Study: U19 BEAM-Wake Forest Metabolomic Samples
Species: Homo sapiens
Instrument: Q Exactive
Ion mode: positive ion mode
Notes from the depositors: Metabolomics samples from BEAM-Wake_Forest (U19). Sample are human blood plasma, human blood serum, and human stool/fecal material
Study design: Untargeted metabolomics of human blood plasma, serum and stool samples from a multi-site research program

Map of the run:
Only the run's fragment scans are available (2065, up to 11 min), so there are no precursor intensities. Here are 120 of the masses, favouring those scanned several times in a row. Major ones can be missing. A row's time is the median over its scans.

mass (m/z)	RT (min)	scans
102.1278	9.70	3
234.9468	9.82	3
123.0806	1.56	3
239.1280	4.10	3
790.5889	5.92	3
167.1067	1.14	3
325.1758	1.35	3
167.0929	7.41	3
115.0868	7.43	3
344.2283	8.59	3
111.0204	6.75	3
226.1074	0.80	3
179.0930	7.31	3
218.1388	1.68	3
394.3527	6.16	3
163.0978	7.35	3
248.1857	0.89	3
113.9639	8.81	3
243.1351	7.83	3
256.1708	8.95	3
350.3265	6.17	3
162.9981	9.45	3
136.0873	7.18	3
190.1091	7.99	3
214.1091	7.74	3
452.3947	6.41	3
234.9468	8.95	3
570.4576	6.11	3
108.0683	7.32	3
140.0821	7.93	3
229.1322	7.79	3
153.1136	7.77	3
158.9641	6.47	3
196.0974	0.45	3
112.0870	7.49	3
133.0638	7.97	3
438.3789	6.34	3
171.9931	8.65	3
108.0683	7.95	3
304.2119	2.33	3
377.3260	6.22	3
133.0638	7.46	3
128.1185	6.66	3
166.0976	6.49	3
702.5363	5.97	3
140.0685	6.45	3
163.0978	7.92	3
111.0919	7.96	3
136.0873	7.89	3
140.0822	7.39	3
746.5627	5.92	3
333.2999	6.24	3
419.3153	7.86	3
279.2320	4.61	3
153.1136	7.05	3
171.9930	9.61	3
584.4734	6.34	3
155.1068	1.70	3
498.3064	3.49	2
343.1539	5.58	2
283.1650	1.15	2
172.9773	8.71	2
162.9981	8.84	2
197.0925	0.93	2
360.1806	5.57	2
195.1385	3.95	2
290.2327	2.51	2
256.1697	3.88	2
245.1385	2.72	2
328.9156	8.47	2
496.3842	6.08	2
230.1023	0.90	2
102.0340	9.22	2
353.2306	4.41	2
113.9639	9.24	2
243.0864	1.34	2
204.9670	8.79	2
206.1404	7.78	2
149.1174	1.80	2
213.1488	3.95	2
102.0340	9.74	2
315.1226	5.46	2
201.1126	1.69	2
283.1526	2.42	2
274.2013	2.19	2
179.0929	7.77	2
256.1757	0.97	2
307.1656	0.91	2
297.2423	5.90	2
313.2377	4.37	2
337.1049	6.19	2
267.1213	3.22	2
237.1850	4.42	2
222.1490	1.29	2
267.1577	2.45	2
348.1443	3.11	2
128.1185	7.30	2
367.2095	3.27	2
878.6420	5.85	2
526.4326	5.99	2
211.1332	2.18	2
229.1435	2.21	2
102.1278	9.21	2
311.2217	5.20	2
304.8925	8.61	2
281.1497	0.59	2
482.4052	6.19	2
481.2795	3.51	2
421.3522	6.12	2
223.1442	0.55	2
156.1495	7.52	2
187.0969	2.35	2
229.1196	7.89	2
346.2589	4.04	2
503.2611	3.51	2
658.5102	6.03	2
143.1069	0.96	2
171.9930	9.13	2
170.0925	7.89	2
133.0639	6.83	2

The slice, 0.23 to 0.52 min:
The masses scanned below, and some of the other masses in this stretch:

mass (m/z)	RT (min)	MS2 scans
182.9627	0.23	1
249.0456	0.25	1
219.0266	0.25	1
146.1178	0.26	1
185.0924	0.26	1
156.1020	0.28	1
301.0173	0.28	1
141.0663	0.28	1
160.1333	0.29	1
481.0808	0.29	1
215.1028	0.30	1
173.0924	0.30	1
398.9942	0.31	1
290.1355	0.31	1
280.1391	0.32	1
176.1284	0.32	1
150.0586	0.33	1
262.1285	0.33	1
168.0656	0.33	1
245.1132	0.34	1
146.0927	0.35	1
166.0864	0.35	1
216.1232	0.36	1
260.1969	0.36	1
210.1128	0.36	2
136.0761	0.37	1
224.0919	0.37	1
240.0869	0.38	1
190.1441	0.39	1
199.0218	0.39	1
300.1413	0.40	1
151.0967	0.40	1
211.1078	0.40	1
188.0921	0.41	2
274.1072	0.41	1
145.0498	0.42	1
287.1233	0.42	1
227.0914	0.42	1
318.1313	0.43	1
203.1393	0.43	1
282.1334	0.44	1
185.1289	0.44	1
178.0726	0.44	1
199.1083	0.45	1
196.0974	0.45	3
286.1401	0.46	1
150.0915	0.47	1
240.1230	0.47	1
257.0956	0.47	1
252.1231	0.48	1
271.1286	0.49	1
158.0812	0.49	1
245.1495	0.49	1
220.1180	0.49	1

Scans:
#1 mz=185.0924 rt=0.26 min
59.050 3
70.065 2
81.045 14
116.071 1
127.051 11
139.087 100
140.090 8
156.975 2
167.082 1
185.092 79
Likely formula C8H12N2O3 ([M+H]+, ion C8H13N2O3+). Confidence 0.93.
Fragment ions:
- 185.092 C8H13N2O3+ (precursor)
- 139.087 C7H11N2O+ loss of CH2O2
- 127.051 C5H7N2O2+ loss of C3H6O
- 81.045 C4H5N2+ loss of C4H8O3

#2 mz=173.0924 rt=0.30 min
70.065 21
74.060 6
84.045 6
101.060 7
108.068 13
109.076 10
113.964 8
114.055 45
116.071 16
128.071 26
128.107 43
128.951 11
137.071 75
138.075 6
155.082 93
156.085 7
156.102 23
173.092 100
Likely formula C7H12N2O3 ([M+H]+, ion C7H13N2O3+). Confidence 0.75.
Fragment ions:
- 173.092 C7H13N2O3+ (precursor)
- 155.082 C7H11N2O2+ loss of H2O
- 137.071 C7H9N2O+ loss of 2 H2O
- 128.071 C6H10NO2+ loss of CH3NO
- 116.071 C5H10NO2+ loss of C2H3NO
- 114.055 C5H8NO2+ loss of C2H5NO
- 109.076 C6H9N2+ loss of CH2O2 + H2O
- 108.068 C6H8N2+•
- 101.060 C5H9O2+ loss of C2H4N2O
- 84.045 C4H6NO+ loss of C3H7NO2
- 74.060 C3H8NO+ loss of C4H5NO2
- 70.065 C4H8N+ loss of C3H5NO3
Chance of each structure for C7H12N2O3 [M+H]+:
- 4-(1H-imidazol-5-yl)butane-1,2,3-triol, OCC(O)C(O)Cc1cnc[nH]1, p=0.38
- something else, p=0.62

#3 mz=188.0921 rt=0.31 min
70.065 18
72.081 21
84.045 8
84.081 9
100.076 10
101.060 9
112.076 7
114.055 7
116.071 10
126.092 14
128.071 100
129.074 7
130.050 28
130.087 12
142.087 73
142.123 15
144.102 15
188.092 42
Likely formula C8H13NO4 ([M+H]+, ion C8H14NO4+). Confidence 0.85.
Fragment ions:
- 188.092 C8H14NO4+ (precursor)
- 144.102 C7H14NO2+ loss of CO2
- 142.087 C7H12NO2+ loss of CH2O2
- 130.087 C6H12NO2+ loss of C2H2O2
- 130.050 C5H8NO3+ loss of C3H6O
- 128.071 C6H10NO2+ loss of C2H4O2
- 126.092 C7H12NO+ loss of CH2O3
- 116.071 C5H10NO2+ loss of C3H4O2
- 114.055 C5H8NO2+ loss of C3H6O2
- 112.076 C6H10NO+ loss of C2H4O3
- 101.060 C5H9O2+ loss of C3H5NO2
- 100.076 C5H10NO+ loss of C3H4O3
- 84.081 C5H10N+ loss of C3H4O4
- 84.045 C4H6NO+ loss of C4H8O3
- 72.081 C4H10N+ loss of C4H4O4
- 70.065 C4H8N+ loss of C4H6O4

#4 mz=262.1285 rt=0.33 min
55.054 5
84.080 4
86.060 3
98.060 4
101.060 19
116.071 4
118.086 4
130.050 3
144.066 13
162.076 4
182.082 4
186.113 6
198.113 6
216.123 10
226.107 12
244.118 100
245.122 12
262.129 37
Ion formula C11H20NO6+; adduct and structure open. Confidence 1.00.
Fragment ions:
- 262.129 C11H20NO6+ (precursor)
- 244.118 C11H18NO5+ loss of H2O
- 226.107 C11H16NO4+ loss of 2 H2O
- 216.123 C10H18NO4+ loss of CH2O2
- 198.113 C10H16NO3+ loss of CH2O2 + H2O
- 186.113 C9H16NO3+ loss of C2H4O3
- 162.076 C6H12NO4+ loss of C5H8O2
- 144.066 C6H10NO3+ loss of C5H10O3
- 116.071 C5H10NO2+ loss of C6H10O4
- 101.060 C5H9O2+ loss of C6H11NO4
- 84.080 C5H10N+ loss of C6H10O6
- 55.054 C4H7+

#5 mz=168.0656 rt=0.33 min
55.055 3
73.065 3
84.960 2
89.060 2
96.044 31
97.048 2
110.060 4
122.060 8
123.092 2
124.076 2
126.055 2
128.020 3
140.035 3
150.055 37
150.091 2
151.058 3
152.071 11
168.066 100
Ion formula C8H10NO3+; adduct and structure open. Confidence 1.00.
Fragment ions:
- 168.066 C8H10NO3+ (precursor)
- 150.055 C8H8NO2+ loss of H2O
- 140.035 C6H6NO3+ loss of C2H4
- 126.055 C6H8NO2+ loss of C2H2O
- 124.076 C7H10NO+ loss of CO2
- 122.060 C7H8NO+ loss of CH2O2
- 110.060 C6H8NO+ loss of C2H2O2
- 96.044 C5H6NO+ loss of C3H4O2
- 55.055 C4H7+ loss of C4H3NO3

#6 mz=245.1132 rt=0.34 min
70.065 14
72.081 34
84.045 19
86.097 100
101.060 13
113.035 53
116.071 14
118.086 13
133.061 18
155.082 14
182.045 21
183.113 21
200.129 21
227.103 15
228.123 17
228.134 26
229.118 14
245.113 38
Likely formula C10H16N2O5 ([M+H]+, ion C10H17N2O5+). Confidence 0.83. Likely class: Carboxylic acids and derivatives.
Fragment ions:
- 245.113 C10H17N2O5+ (precursor)
- 227.103 C10H15N2O4+ loss of H2O
- 183.113 C9H15N2O2+ loss of CH2O3
- 182.045 C8H8NO4+
- 155.082 C7H11N2O2+ loss of C3H6O3
- 133.061 C4H9N2O3+ loss of C6H8O2
- 118.086 C5H12NO2+ loss of C5H5NO3
- 116.071 C5H10NO2+ loss of C5H7NO3
- 113.035 C4H5N2O2+ loss of C6H12O3
- 101.060 C5H9O2+ loss of C5H8N2O3
- 86.097 C5H12N+ loss of C5H5NO5
- 84.045 C4H6NO+ loss of C6H11NO4
- 72.081 C4H10N+ loss of C6H7NO5
- 70.065 C4H8N+ loss of C6H9NO5
Chance of each structure for C10H16N2O5 [M+H]+:
- Prolylglutamic acid, O=C(O)CCC(NC(=O)C1CCCN1)C(=O)O, p=0.11
- something else, p=0.89

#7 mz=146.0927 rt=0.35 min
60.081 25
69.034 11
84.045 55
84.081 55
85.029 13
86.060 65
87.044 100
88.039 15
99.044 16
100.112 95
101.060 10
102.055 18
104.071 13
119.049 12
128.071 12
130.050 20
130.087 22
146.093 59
Likely formula C5H11N3O2 ([M+H]+, ion C5H12N3O2+). Confidence 0.88.
Fragment ions:
- 146.093 C5H12N3O2+ (precursor)
- 104.071 C4H10NO2+ loss of CH2N2
- 102.055 C4H8NO2+ loss of CH4N2
- 88.039 C3H6NO2+ loss of C2H6N2
- 87.044 C4H7O2+ loss of CH5N3
- 86.060 C4H8NO+ loss of CH4N2O
- 85.029 C4H5O2+ loss of CH7N3
- 84.045 C4H6NO+ loss of CH6N2O
- 69.034 C4H5O+ loss of CH7N3O
- 60.081 C3H10N+ loss of C2H2N2O2
Chance of each structure for C5H11N3O2 [M+H]+:
- 4-guanidinobutanoic acid, NC(N)=NCCCC(=O)O, p=0.10
- 4-(hydrazinylmethylideneamino)butanoic acid, NN=CNCCCC(=O)O, p=0.06
- something else, p=0.84

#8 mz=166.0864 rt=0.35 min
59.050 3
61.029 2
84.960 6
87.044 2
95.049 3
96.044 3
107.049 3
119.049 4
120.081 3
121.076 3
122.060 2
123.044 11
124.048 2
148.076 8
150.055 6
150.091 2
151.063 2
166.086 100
Ion formula C9H12NO2+; adduct and structure open. Confidence 1.00.
Fragment ions:
- 166.086 C9H12NO2+ (precursor)
- 151.063 C8H9NO2+•
- 150.055 C8H8NO2+ loss of CH4
- 148.076 C9H10NO+ loss of H2O
- 123.044 C7H7O2+ loss of C2H5N
- 122.060 C7H8NO+ loss of C2H4O
- 120.081 C8H10N+ loss of CH2O2
- 119.049 C8H7O+ loss of CH5NO
- 107.049 C7H7O+ loss of C2H5NO
- 96.044 C5H6NO+ loss of C4H6O
- 95.049 C6H7O+ loss of C3H5NO
- 87.044 C4H7O2+ loss of C5H5N
- 61.029 C2H5O2+ loss of C7H7N
- 59.050 C3H7O+ loss of C6H5NO

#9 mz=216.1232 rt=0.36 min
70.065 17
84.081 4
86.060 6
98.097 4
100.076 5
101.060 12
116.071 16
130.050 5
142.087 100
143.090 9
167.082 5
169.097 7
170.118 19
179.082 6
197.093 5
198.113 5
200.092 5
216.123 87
Ion formula C10H18NO4+; adduct and structure open. Confidence 1.00. Likely class: Carboxylic acids and derivatives.
Fragment ions:
- 216.123 C10H18NO4+ (precursor)
- 200.092 C9H14NO4+ loss of CH4
- 198.113 C10H16NO3+ loss of H2O
- 170.118 C9H16NO2+ loss of CH2O2
- 142.087 C7H12NO2+ loss of C3H6O2
- 130.050 C5H8NO3+ loss of C5H10O
- 116.071 C5H10NO2+ loss of C5H8O2
- 101.060 C5H9O2+ loss of C5H9NO2
- 100.076 C5H10NO+ loss of C5H8O3
- 98.097 C6H12N+ loss of C4H6O4
- 86.060 C4H8NO+ loss of C6H10O3
- 84.081 C5H10N+ loss of C5H8O4
- 70.065 C4H8N+ loss of C6H10O4

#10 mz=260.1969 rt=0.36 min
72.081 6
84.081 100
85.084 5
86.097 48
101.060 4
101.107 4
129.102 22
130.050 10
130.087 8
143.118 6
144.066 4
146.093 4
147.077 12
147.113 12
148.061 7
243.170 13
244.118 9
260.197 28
Likely formula C12H25N3O3 ([M+H]+, ion C12H26N3O3+). Confidence 0.94. Likely class: Carboxylic acids and derivatives.
Fragment ions:
- 260.197 C12H26N3O3+ (precursor)
- 243.170 C12H23N2O3+ loss of NH3
- 147.113 C6H15N2O2+ loss of C6H11NO
- 147.077 C5H11N2O3+ loss of C7H15N
- 144.066 C6H10NO3+ loss of C6H16N2
- 143.118 C7H15N2O+ loss of C5H11NO2
- 130.087 C6H12NO2+ loss of C6H14N2O
- 130.050 C5H8NO3+ loss of C7H18N2
- 129.102 C6H13N2O+ loss of C6H13NO2
- 101.107 C5H13N2+ loss of C7H13NO3
- 86.097 C5H12N+ loss of C7H14N2O3
- 84.081 C5H10N+ loss of C7H16N2O3
- 72.081 C4H10N+ loss of C8H16N2O3
Chance of each structure for C12H25N3O3 [M+H]+:
- isoleucyl-lysine, CCC(C)C(N)C(=O)NC(CCCCN)C(=O)O, p=0.17
- leucyllysine, CC(C)CC(N)C(=O)NC(CCCCN)C(=O)O, p=0.10
- H-Lys-Leu-OH, CC(C)CC(NC(=O)C(N)CCCCN)C(=O)O, p=0.04
- Lysyl-Isoleucine, CCC(C)C(NC(=O)C(N)CCCCN)C(=O)O, p=0.04
- something else, p=0.65

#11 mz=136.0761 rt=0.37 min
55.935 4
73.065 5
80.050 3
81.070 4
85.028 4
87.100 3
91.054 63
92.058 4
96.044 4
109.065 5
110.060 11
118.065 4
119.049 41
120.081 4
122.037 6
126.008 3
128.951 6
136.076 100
Ion formula C8H10NO+; adduct and structure open. Confidence 1.00.
Fragment ions:
- 136.076 C8H10NO+ (precursor)
- 119.049 C8H7O+ loss of NH3
- 118.065 C8H8N+ loss of H2O
- 110.060 C6H8NO+ loss of C2H2
- 109.065 C7H9O+ loss of HCN
- 96.044 C5H6NO+ loss of C3H4
- 91.054 C7H7+ loss of CH3NO
- 81.070 C6H9+ loss of C2HNO
- 80.050 C5H6N+ loss of C3H4O

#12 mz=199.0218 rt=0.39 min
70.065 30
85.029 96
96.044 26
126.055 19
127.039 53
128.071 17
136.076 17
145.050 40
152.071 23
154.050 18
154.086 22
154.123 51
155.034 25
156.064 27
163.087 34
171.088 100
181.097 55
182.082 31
Small ions: 127.039 C6H7O3+, 85.029 C4H5O2+.

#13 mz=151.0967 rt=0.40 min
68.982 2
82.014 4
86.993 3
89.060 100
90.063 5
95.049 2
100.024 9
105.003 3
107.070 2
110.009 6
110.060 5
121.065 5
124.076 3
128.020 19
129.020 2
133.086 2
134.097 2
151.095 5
[M+H]+ of C6H14O4, probably Triethylene glycol, OCCOCCOCCO. Confidence 0.78. Likely class: Organooxygen compounds.
Fragment ions:
- 151.095 C6H15O4+ (precursor)
- 89.060 C4H9O2+ loss of C2H6O2
Chance of each structure for C6H14O4 [M+H]+:
- Triethylene glycol, OCCOCCOCCO, p=0.78
- something else, p=0.22

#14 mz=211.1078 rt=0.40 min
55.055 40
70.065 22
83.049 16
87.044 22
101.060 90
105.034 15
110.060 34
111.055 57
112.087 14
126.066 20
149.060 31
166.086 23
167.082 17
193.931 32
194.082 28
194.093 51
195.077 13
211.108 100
Ion formula probably C10H15N2O3+. Confidence 0.59.
Fragment ions:
- 211.108 C10H15N2O3+ (precursor)
- 195.077 C9H11N2O3+ loss of CH4
- 194.082 C10H12NO3+ loss of NH3
- 167.082 C8H11N2O2+ loss of C2H4O
- 166.086 C9H12NO2+ loss of CH3NO
- 149.060 C9H9O2+ loss of CH6N2O
- 111.055 C5H7N2O+ loss of C5H8O2
- 110.060 C6H8NO+ loss of C4H7NO2
- 105.034 C7H5O+ loss of C3H10N2O2
- 101.060 C5H9O2+ loss of C5H6N2O
- 87.044 C4H7O2+ loss of C6H8N2O
- 83.049 C5H7O+ loss of C5H8N2O2
- 70.065 C4H8N+ loss of C6H7NO3
- 55.055 C4H7+ loss of C6H8N2O3

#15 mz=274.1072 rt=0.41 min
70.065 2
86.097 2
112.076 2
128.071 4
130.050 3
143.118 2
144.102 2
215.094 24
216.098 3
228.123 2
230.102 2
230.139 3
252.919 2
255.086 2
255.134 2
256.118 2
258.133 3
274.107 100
Tentative formulas, best first: C15H16NO4+, score 0.49. Small ions: 143.118 C7H15N2O+, 130.050 C5H8NO3+, 128.071 C6H10NO2+, 112.076 C6H10NO+, 86.097 C5H12N+, 70.065 C4H8N+.

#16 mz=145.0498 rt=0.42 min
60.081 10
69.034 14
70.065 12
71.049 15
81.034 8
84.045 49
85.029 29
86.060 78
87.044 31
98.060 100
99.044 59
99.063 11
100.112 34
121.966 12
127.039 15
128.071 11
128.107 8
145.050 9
Mass differences fit H2O to 127.039, CH2O2 to 99.044, C2H4O2 to 85.029, C2H2O3 to 71.049. Small ions: 127.039 C6H7O3+, 99.044 C5H7O2+, 87.044 C4H7O2+, 85.029 C4H5O2+, 84.045 C4H6NO+, 81.034 C5H5O+, 71.049 C4H7O+, 69.034 C4H5O+. Possible markers: 85.029 (the acylcarnitine marker), 84.045 (glutamate or glutamine fragment).

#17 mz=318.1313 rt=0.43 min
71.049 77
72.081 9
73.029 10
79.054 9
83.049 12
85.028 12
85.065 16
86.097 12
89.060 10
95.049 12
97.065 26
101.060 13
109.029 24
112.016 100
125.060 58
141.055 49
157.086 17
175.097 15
Likely formula C15H21NO5 ([M+Na]+, ion C15H21NNaO5+). This ion alone may not settle the call. Confidence 0.79.
Fragment ions:
- 175.097 C8H15O4+ loss of C7H6NNaO
- 157.086 C8H13O3+ loss of C7H8NNaO2
- 141.055 C7H9O3+ loss of C8H12NNaO2
- 125.060 C7H9O2+ loss of C8H12NNaO3
- 109.029 C6H5O2+
- 101.060 C5H9O2+
- 97.065 C6H9O+
- 95.049 C6H7O+
- 89.060 C4H9O2+
- 86.097 C5H12N+
- 85.065 C5H9O+
- 85.028 C4H5O2+
- 83.049 C5H7O+
- 79.054 C6H7+
- 73.029 C3H5O2+
- 72.081 C4H10N+
- 71.049 C4H7O+

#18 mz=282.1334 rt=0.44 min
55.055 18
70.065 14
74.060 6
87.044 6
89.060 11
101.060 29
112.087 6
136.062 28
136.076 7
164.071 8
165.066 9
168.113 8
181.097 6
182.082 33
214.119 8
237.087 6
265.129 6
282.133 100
Ion formula probably C14H20NO5+. Confidence 0.55.
Fragment ions:
- 282.133 C14H20NO5+ (precursor)
- 182.082 C9H12NO3+ loss of C5H8O2
- 164.071 C9H10NO2+ loss of C5H10O3
- 136.076 C8H10NO+ loss of C6H10O4
- 101.060 C5H9O2+ loss of C9H11NO3
- 89.060 C4H9O2+ loss of C10H11NO3
- 87.044 C4H7O2+ loss of C10H13NO3
- 74.060 C3H8NO+
- 70.065 C4H8N+
- 55.055 C4H7+

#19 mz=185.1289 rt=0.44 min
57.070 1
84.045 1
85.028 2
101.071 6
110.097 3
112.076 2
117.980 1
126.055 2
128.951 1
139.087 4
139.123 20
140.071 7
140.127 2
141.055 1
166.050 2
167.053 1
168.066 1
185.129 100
Ion formula probably C9H17N2O2+. Confidence 0.88.
Fragment ions:
- 185.129 C9H17N2O2+ (precursor)
- 140.071 C7H10NO2+ loss of C2H7N
- 139.123 C8H15N2+ loss of CH2O2
- 139.087 C7H11N2O+ loss of C2H6O
- 126.055 C6H8NO2+ loss of C3H9N
- 112.076 C6H10NO+ loss of C3H7NO
- 110.097 C7H12N+ loss of C2H5NO2
- 101.071 C4H9N2O+ loss of C5H8O
- 85.028 C4H5O2+ loss of C5H12N2
- 84.045 C4H6NO+ loss of C5H11NO

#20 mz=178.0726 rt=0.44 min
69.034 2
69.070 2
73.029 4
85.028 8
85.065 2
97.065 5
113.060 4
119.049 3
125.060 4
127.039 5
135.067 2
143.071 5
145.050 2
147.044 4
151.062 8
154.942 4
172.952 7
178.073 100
Mass differences fit HCN to 151.062, HNCO to 135.067. Small ions: 151.062 C6H7N4O+, 145.050 C6H9O4+, 135.067 C6H7N4+, 125.060 C7H9O2+, 113.060 C6H9O2+, 97.065 C6H9O+, 85.065 C5H9O+, 85.028 C4H5O2+, 73.029 C3H5O2+, 69.070 C5H9+, 69.034 C4H5O+.

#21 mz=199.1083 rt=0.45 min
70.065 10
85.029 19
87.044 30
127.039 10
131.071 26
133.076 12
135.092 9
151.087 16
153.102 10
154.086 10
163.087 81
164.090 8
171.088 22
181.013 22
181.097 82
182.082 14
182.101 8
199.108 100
Likely formula C9H14N2O3 ([M+H]+, ion C9H15N2O3+). Confidence 0.87.
Fragment ions:
- 199.108 C9H15N2O3+ (precursor)
- 182.082 C9H12NO3+ loss of NH3
- 181.097 C9H13N2O2+ loss of H2O
- 163.087 C9H11N2O+ loss of 2 H2O
- 154.086 C8H12NO2+ loss of CH3NO
- 153.102 C8H13N2O+ loss of CH2O2
- 151.087 C8H11N2O+ loss of CH4O2
- 135.092 C8H11N2+ loss of CH2O2 + H2O
- 133.076 C8H9N2+
- 131.071 C6H11O3+ loss of C3H4N2
- 127.039 C6H7O3+ loss of C3H8N2
- 87.044 C4H7O2+ loss of C5H8N2O
- 85.029 C4H5O2+ loss of C5H10N2O
- 70.065 C4H8N+ loss of C5H7NO3
Chance of each structure for C9H14N2O3 [M+H]+:
- 2-Methyl-3-(2',3',4'-trihydroxybutyl)pyrazine, Cc1nccnc1CC(O)C(O)CO, p=0.08
- 4-(6-methylpyrazin-2-yl)butane-1,2,3-triol, Cc1cncc(CC(O)C(O)CO)n1, p=0.04
- something else, p=0.88

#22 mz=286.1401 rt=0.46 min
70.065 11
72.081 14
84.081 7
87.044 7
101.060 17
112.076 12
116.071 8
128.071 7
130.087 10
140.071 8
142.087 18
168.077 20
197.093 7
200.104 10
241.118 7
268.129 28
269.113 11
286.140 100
Ion formula C12H20N3O5+; adduct and structure open. Confidence 0.97.
Fragment ions:
- 286.140 C12H20N3O5+ (precursor)
- 269.113 C12H17N2O5+ loss of NH3
- 268.129 C12H18N3O4+ loss of H2O
- 241.118 C11H17N2O4+ loss of CH3NO
- 200.104 C8H14N3O3+ loss of C4H6O2
- 197.093 C9H13N2O3+ loss of C3H7NO2
- 168.077 C7H10N3O2+ loss of C5H10O3
- 142.087 C7H12NO2+ loss of C5H8N2O3
- 140.071 C7H10NO2+ loss of C5H10N2O3
- 130.087 C6H12NO2+ loss of C6H8N2O3
- 128.071 C6H10NO2+ loss of C6H10N2O3
- 116.071 C5H10NO2+ loss of C7H10N2O3
- 112.076 C6H10NO+ loss of C6H10N2O4
- 101.060 C5H9O2+ loss of C7H11N3O3
- 87.044 C4H7O2+ loss of C8H13N3O3
- 84.081 C5H10N+
- 72.081 C4H10N+
- 70.065 C4H8N+

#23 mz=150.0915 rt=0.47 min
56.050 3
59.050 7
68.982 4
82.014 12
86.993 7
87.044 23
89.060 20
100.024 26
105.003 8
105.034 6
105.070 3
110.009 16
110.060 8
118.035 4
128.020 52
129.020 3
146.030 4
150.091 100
Ion formula probably C9H12NO+. Possibly formed in the source. Much of the strong signal is not assigned to this ion.

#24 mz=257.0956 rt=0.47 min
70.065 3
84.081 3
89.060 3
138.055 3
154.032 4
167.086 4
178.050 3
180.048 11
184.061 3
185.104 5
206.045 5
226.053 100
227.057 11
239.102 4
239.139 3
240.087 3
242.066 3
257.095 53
Tentative formulas, best first: C11H17N2O3S+, score 0.36. Mass differences fit CH5N to 226.053.

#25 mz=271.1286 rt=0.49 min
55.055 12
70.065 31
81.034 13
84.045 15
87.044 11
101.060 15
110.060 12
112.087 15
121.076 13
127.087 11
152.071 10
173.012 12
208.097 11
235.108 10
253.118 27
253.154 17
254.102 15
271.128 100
Ion formula probably C12H19N2O5+. Confidence 0.84.
Fragment ions:
- 271.128 C12H19N2O5+ (precursor)
- 254.102 C12H16NO5+ loss of NH3
- 253.118 C12H17N2O4+ loss of H2O
- 235.108 C12H15N2O3+ loss of 2 H2O
- 208.097 C11H14NO3+ loss of CH5NO2
- 152.071 C8H10NO2+ loss of C4H9NO3
- 127.087 C6H11N2O+ loss of C6H8O4
- 121.076 C7H9N2+ loss of C5H10O5
- 110.060 C6H8NO+ loss of C6H11NO4
- 101.060 C5H9O2+ loss of C7H10N2O3
- 87.044 C4H7O2+ loss of C8H12N2O3
- 84.045 C4H6NO+ loss of C8H13NO4
- 81.034 C5H5O+ loss of C7H14N2O4
- 70.065 C4H8N+
- 55.055 C4H7+

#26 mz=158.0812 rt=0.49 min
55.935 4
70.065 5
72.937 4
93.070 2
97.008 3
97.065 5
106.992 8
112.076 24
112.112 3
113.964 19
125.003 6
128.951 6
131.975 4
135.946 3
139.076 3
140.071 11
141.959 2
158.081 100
Likely formula C7H11NO3 ([M+H]+, ion C7H12NO3+).

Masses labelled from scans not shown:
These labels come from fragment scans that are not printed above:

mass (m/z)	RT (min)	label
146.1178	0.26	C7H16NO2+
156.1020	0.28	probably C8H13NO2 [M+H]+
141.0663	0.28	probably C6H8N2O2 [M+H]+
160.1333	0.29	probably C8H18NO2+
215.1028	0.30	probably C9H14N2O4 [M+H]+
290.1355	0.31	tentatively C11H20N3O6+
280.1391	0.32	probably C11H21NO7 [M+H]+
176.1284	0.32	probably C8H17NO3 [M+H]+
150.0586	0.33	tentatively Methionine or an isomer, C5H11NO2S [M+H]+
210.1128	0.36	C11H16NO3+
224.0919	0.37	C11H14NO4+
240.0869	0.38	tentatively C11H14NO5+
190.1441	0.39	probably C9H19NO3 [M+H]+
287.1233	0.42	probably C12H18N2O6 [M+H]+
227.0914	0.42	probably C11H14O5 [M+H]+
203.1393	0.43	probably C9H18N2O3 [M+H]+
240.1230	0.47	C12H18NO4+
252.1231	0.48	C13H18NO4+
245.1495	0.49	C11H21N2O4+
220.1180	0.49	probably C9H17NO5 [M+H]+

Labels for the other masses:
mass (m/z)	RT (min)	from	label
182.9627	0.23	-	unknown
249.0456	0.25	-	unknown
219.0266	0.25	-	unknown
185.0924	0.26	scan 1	probably C8H12N2O3 [M+H]+
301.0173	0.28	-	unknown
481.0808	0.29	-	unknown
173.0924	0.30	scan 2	probably C7H12N2O3 [M+H]+
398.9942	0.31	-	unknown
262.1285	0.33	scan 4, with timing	probably [M+H-H2O]+ of the molecule that gives 280.1391 (C11H21NO7)
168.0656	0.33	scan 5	C8H10NO3+
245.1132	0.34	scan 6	probably C10H16N2O5 [M+H]+
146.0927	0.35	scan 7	probably C5H11N3O2 [M+H]+
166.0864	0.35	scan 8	C9H12NO2+
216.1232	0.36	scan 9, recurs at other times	C10H18NO4+ (perhaps background, or a peak's tail)
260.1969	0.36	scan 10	probably C12H25N3O3 [M+H]+
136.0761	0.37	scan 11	C8H10NO+
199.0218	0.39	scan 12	unknown
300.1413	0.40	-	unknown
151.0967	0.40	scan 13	likely Triethylene glycol, C6H14O4 [M+H]+, usually a lab contaminant
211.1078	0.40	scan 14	tentatively C10H15N2O3+
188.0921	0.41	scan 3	probably C8H13NO4 [M+H]+
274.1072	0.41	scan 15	unknown
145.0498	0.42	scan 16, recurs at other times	unknown (perhaps background, or a peak's tail)
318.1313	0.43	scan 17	probably C15H21NO5 [M+Na]+
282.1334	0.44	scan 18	tentatively C14H20NO5+
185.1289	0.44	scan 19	tentatively C9H17N2O2+
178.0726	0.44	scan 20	unknown
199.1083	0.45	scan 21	probably C9H14N2O3 [M+H]+
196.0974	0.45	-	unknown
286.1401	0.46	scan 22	C12H20N3O5+
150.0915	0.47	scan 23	tentatively C9H12NO+ (the spectrum may be mixed)
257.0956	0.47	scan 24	unknown
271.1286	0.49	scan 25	tentatively C12H19N2O5+
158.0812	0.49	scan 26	probably C7H11NO3 [M+H]+

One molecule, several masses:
- At 0.32 min, 2 masses probably come from one molecule, C11H21NO7: 280.1391 [M+H]+ and 262.1285 [M+H-H2O]+.